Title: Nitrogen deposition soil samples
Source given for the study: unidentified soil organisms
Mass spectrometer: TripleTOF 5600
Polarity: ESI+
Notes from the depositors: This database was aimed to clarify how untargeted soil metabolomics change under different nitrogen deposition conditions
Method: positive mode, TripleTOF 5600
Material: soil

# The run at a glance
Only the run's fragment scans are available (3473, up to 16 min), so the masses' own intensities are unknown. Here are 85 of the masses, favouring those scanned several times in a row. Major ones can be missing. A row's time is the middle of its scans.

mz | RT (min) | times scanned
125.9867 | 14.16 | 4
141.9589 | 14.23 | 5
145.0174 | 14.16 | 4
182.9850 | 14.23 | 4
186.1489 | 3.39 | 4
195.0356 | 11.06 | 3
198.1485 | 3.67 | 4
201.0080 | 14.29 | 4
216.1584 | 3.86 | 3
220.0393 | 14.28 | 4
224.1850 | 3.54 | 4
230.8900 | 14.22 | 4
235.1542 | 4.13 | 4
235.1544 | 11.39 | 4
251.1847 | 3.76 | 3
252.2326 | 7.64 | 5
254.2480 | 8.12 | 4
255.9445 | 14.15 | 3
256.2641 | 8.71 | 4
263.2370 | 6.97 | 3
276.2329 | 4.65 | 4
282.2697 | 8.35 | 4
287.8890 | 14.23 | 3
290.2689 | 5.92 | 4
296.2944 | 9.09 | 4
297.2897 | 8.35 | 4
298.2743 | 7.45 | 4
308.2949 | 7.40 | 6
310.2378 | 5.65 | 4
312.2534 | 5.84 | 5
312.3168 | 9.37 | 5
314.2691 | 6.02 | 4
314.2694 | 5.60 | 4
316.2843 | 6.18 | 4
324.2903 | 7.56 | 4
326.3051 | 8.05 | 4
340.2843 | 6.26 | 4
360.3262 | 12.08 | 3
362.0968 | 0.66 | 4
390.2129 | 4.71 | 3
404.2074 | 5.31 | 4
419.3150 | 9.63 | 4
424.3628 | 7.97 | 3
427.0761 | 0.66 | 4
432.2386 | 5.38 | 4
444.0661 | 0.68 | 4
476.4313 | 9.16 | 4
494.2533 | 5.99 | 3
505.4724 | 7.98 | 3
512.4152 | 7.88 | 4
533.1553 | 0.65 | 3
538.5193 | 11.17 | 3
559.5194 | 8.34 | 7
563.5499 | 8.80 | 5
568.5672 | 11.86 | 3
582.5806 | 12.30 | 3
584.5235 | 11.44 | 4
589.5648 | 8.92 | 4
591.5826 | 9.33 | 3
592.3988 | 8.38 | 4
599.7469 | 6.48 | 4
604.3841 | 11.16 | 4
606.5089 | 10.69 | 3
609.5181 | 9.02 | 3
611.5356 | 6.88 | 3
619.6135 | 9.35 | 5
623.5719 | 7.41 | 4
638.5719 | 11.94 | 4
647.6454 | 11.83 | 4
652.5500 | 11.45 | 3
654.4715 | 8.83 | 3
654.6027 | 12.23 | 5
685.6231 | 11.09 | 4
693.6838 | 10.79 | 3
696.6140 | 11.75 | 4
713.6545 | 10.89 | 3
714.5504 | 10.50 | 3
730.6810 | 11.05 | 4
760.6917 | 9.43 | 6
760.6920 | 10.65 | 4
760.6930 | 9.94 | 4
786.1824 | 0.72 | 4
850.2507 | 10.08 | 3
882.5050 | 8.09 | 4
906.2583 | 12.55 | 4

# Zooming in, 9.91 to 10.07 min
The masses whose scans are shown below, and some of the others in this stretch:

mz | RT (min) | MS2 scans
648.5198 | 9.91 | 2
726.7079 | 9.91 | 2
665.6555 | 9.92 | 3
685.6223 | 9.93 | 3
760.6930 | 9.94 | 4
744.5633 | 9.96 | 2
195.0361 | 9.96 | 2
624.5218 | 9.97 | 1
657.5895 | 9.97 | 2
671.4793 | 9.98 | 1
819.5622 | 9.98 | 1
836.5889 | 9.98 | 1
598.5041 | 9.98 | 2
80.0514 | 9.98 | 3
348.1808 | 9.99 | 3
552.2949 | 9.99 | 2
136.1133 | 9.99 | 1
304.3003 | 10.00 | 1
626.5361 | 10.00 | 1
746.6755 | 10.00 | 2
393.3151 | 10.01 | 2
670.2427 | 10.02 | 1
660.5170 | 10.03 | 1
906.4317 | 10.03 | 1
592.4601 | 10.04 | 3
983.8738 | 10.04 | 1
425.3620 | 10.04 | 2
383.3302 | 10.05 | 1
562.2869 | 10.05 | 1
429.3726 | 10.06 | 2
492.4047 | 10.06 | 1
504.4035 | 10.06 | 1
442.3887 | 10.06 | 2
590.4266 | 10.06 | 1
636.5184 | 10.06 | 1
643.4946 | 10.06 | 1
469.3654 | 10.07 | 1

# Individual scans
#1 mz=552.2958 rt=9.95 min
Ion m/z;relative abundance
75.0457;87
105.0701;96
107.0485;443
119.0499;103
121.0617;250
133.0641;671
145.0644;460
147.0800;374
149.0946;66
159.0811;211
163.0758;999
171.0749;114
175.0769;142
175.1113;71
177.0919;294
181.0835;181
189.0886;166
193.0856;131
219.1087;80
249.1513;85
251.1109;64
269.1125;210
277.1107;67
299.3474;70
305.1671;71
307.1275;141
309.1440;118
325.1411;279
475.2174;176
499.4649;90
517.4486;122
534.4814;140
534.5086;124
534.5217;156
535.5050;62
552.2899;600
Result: Fragments with one fitting formula: 105.0701 C8H9+. Formula: undetermined. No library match.

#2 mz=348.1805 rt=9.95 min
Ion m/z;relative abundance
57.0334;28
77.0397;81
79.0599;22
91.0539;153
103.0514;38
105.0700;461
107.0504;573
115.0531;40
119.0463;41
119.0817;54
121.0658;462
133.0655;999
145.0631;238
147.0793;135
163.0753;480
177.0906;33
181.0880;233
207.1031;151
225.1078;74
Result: Composition C19H26NO5+; not identified further.
Peaks:
77.0397 = C6H5+
91.0539 = C7H7+
105.0700 = C8H9+
121.0658 = C8H9O+
133.0655 = C9H9O+
163.0753 = C10H11O2+ (C9H15NO3 lost)
181.0880 = C13H11N+•
207.1031 = C12H15O3+ (C7H11NO2 lost)

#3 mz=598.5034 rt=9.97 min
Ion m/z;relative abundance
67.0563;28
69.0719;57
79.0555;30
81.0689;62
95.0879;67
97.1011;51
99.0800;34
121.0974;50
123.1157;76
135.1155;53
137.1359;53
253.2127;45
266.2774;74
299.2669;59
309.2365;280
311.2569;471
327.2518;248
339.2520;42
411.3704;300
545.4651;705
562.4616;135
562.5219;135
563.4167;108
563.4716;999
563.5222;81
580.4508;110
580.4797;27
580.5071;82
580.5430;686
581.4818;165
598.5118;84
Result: Composition C35H68NO6+; not identified further.

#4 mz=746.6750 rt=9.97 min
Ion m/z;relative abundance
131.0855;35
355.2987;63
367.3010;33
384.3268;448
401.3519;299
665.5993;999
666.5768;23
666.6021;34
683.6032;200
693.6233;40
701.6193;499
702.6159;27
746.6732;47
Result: Tentative composition C46H88N3O4+. Another ion of the same compound would help confirm this.
Peaks:
355.2987 = C25H39O+
384.3268 = C26H42NO+
401.3519 = C26H45N2O+
665.5993 = C44H77N2O2+
701.6193 = C44H81N2O4+ (C2H7N lost)
746.6732 = C46H88N3O4+ precursor

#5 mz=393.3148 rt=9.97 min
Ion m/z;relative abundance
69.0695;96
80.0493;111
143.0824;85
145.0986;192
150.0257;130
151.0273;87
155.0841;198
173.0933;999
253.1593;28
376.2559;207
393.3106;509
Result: Fragments with one fitting formula: 80.0493 C5H6N+, 69.0695 C5H9+. Formula: undetermined. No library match.

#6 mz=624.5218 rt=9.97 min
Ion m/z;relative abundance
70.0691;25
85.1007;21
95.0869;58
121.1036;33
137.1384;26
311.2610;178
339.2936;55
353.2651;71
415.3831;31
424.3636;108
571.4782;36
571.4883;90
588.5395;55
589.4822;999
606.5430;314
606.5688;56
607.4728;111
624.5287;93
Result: Tentative composition C37H70NO6+.
Ranked candidates for C37H66O6 [M+NH4]+:
0.18 Reticulatacin-10-one, CCCCCCCCCCCCC(O)C1CCC(C(O)CCCCCCC(=O)CCCCCCCC2=CC(C)OC2=O)O1
0.10 gigantrionenin, CCCCCCCCCCCCC=CCCC(O)C(O)CCC(O)C1CCC(CCCCCCCC2=CC(C)OC2=O)O1
0.09 muricin I, CCCCCC=CCCC(O)C(O)CCCCC(O)C1CCC(CCCCCCCCCCCCC2=CC(C)OC2=O)O1
0.08 rollidecin D, CCCCCCCCCCCCC(O)C1CCC(C2CCC(CCCCCCCCCC(O)CC3=CC(C)OC3=O)O2)O1
0.05 4-deoxycoriacin, CCCCCCCCCCCCC(O)C(O)CCC=CCCC(O)C1CCC(CCCCCCCC2=CC(C)OC2=O)O1
0.50 something else
Peaks:
311.2610 = C22H33N+•
589.4822 = C37H65O5+ (H2O + NH3 lost)

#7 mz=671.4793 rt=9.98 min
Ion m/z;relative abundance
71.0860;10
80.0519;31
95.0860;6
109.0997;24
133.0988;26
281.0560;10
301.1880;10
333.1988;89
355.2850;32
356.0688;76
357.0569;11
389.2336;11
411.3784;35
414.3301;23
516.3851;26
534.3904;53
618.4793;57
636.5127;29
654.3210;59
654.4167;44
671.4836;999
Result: Fragments with one fitting formula: 95.0860 C7H11+, 71.0860 C5H11+. Formula: undetermined. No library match.

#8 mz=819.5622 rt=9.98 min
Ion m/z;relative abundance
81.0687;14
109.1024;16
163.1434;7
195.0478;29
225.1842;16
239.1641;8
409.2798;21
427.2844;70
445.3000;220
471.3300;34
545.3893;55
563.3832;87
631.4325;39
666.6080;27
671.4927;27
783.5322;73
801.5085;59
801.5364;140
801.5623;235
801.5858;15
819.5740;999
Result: Tentative composition C47H79O11+. Another ion of the same compound would help confirm this.

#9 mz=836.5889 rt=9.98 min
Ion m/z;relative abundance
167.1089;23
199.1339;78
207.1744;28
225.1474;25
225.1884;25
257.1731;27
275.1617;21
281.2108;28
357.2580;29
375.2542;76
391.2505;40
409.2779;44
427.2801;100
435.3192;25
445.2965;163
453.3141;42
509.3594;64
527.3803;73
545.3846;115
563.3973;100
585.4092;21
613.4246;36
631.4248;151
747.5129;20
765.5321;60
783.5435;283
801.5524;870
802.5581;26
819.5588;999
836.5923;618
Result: Likely formula C47H78O11 ([M+NH4]+, ion C47H82NO11+).
Peaks:
199.1339 = C11H19O3+
375.2542 = C23H35O4+
409.2779 = C20H41O8+
445.2965 = C27H41O5+
453.3141 = C33H41O+
527.3803 = C26H55O10+
545.3846 = C33H53O6+
563.3973 = C33H55O7+
631.4248 = C37H59O8+
765.5321 = C47H73O8+
783.5435 = C47H75O9+ (2 H2O + NH3 lost)
801.5524 = C47H77O10+ (H2O + NH3 lost)
819.5588 = C47H79O11+ (NH3 lost)
836.5923 = C47H82NO11+ precursor

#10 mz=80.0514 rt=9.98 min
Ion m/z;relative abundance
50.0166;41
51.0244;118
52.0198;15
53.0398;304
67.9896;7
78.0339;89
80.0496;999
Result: Composition C5H6N+; not identified further.

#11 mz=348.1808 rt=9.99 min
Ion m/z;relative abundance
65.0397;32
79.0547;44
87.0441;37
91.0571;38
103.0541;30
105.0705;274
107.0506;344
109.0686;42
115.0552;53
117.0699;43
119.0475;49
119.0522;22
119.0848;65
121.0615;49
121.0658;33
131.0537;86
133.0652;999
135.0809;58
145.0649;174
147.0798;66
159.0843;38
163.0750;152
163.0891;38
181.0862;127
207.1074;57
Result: Likely formula C19H22O5 ([M+NH4]+, ion C19H26NO5+).
Ranked candidates for C19H22O5 [M+NH4]+:
0.14 OCC(O)COc1ccc(Cc2ccc(OCC3CO3)cc2)cc1
0.06 OCC(O)COc1ccccc1Cc1ccccc1OCC1CO1
0.05 OCC(O)COc1ccccc1Cc1ccc(OCC2CO2)cc1
0.75 something else
Peaks:
79.0547 = C6H7+
105.0705 = C8H9+
115.0552 = C9H7+
117.0699 = C9H9+
119.0848 = C9H11+
133.0652 = C9H9O+
135.0809 = C9H11O+
145.0649 = C10H9O+
147.0798 = C10H11O+
163.0750 = C10H11O2+ (C9H15NO3 lost)
181.0862 = C10H13O3+ (C9H13NO2 lost)

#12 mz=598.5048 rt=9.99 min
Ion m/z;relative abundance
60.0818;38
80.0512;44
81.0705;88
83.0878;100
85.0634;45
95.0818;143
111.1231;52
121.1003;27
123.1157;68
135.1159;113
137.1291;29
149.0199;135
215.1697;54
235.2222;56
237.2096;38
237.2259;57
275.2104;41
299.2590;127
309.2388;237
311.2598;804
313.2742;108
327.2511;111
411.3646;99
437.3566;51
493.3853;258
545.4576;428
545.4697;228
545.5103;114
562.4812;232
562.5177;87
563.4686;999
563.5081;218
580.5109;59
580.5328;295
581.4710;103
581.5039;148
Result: Composition C35H68NO6+; not identified further.
Peaks:
81.0705 = C6H9+
135.1159 = C10H15+
299.2590 = C18H35O3+
311.2598 = C19H35O3+
313.2742 = C19H37O3+
327.2511 = C19H35O4+
545.4576 = C35H61O4+ (2 H2O + NH3 lost)
562.4812 = C35H64NO4+ (2 H2O lost)
563.4686 = C35H63O5+ (H2O + NH3 lost)

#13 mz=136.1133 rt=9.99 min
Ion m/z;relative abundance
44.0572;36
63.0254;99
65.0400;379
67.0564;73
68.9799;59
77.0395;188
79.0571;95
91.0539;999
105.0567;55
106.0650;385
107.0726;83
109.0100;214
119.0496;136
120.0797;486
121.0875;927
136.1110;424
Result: Neutral losses: C3H9N to 77.0395. Fragments with one fitting formula: 106.0650 C7H8N+, 91.0539 C7H7+, 77.0395 C6H5+. Commonly read as 91.0539 (benzyl or tropylium), though other structures fit. Formula: undetermined. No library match.

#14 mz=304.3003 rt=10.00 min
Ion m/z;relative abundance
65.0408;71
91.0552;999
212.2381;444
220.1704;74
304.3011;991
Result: Composition C21H38N+; not identified further. May be an in-source fragment.
Peaks:
91.0552 = C7H7+
212.2381 = C14H30N+ (C7H8 lost)
304.3011 = C21H38N+ precursor

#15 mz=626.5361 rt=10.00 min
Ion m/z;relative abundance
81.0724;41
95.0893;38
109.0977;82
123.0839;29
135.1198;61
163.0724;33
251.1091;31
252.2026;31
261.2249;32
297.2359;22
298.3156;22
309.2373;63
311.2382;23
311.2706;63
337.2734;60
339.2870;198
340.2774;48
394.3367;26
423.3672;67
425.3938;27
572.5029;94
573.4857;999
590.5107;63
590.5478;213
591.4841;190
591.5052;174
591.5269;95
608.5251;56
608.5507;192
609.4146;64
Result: Tentative composition C37H72NO6+.
Peaks:
337.2734 = C21H37O3+
572.5029 = C37H66NO3+ (3 H2O lost)
573.4857 = C37H65O4+ (2 H2O + NH3 lost)
590.5107 = C37H68NO4+ (2 H2O lost)
608.5251 = C37H70NO5+ (H2O lost)

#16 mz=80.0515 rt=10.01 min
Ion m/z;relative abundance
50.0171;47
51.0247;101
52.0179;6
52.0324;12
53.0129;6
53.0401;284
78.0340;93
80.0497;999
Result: Composition C5H6N+; not identified further.

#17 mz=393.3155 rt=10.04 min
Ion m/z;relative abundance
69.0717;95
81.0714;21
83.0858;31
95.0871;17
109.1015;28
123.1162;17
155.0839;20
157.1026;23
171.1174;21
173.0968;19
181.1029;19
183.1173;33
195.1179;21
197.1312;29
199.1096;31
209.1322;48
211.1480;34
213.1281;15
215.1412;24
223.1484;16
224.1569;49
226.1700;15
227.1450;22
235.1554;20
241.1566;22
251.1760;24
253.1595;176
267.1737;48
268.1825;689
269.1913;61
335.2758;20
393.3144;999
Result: Composition C28H41O+; not identified further.
Peaks:
83.0858 = C6H11+
109.1015 = C8H13+
183.1173 = C14H15+
197.1312 = C15H17+ (C13H24O lost)
209.1322 = C16H17+ (C12H24O lost)
211.1480 = C16H19+ (C12H22O lost)
253.1595 = C18H21O+ (C10H20 lost)
267.1737 = C19H23O+ (C9H18 lost)
268.1825 = C19H24O+•
269.1913 = C19H25O+ (C9H16 lost)
393.3144 = C28H41O+ precursor

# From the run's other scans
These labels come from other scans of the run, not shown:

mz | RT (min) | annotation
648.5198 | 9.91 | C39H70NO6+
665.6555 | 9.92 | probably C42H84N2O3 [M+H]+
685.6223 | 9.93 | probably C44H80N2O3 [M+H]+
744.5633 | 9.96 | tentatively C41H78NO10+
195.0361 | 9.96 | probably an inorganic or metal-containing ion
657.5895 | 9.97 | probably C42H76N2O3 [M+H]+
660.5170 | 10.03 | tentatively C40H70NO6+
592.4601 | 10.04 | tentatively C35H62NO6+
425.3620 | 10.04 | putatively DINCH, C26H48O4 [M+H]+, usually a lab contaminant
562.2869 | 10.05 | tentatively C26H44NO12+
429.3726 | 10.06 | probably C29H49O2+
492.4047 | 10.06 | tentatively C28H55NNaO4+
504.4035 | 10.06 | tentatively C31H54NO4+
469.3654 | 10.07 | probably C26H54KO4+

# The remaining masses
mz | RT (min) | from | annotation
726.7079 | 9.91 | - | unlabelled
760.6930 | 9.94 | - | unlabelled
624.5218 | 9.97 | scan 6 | tentatively C37H70NO6+
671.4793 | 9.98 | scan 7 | unlabelled
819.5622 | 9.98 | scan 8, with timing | probably [M+H]+ of the molecule that gives 836.5889 (C47H78O11)
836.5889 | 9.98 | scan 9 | probably C47H78O11 [M+NH4]+
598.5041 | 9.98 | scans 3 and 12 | probably C35H68NO6+
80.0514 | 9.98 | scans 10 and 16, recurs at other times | probably C5H6N+ (perhaps background, or a peak's tail)
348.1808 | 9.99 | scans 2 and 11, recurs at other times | probably C19H22O5 [M+NH4]+ (perhaps background, or a peak's tail)
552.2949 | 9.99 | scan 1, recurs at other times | unlabelled (perhaps background, or a peak's tail)
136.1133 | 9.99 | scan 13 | unlabelled
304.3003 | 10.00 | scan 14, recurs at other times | C21H38N+ (perhaps background, or a peak's tail)
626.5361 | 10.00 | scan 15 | tentatively C37H72NO6+
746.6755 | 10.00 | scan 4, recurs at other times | tentatively C46H88N3O4+ (perhaps background, or a peak's tail)
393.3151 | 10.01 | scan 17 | C28H41O+
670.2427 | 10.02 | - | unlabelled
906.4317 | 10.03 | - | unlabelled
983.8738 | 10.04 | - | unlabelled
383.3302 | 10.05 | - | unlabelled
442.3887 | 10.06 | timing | probably [M+NH4]+ of the molecule that gives 425.3620 (putatively DINCH), usually a lab contaminant
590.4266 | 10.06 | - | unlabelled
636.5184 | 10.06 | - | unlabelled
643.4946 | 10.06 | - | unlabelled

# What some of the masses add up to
- At 9.98 min, 2 masses probably come from one molecule, C47H78O11: 836.5889 [M+NH4]+ and 819.5622 [M+H]+.
- At 10.04 min, 2 masses probably come from one molecule, putatively DINCH (C26H48O4), usually a lab contaminant: 425.3620 [M+H]+ and 442.3887 [M+NH4]+.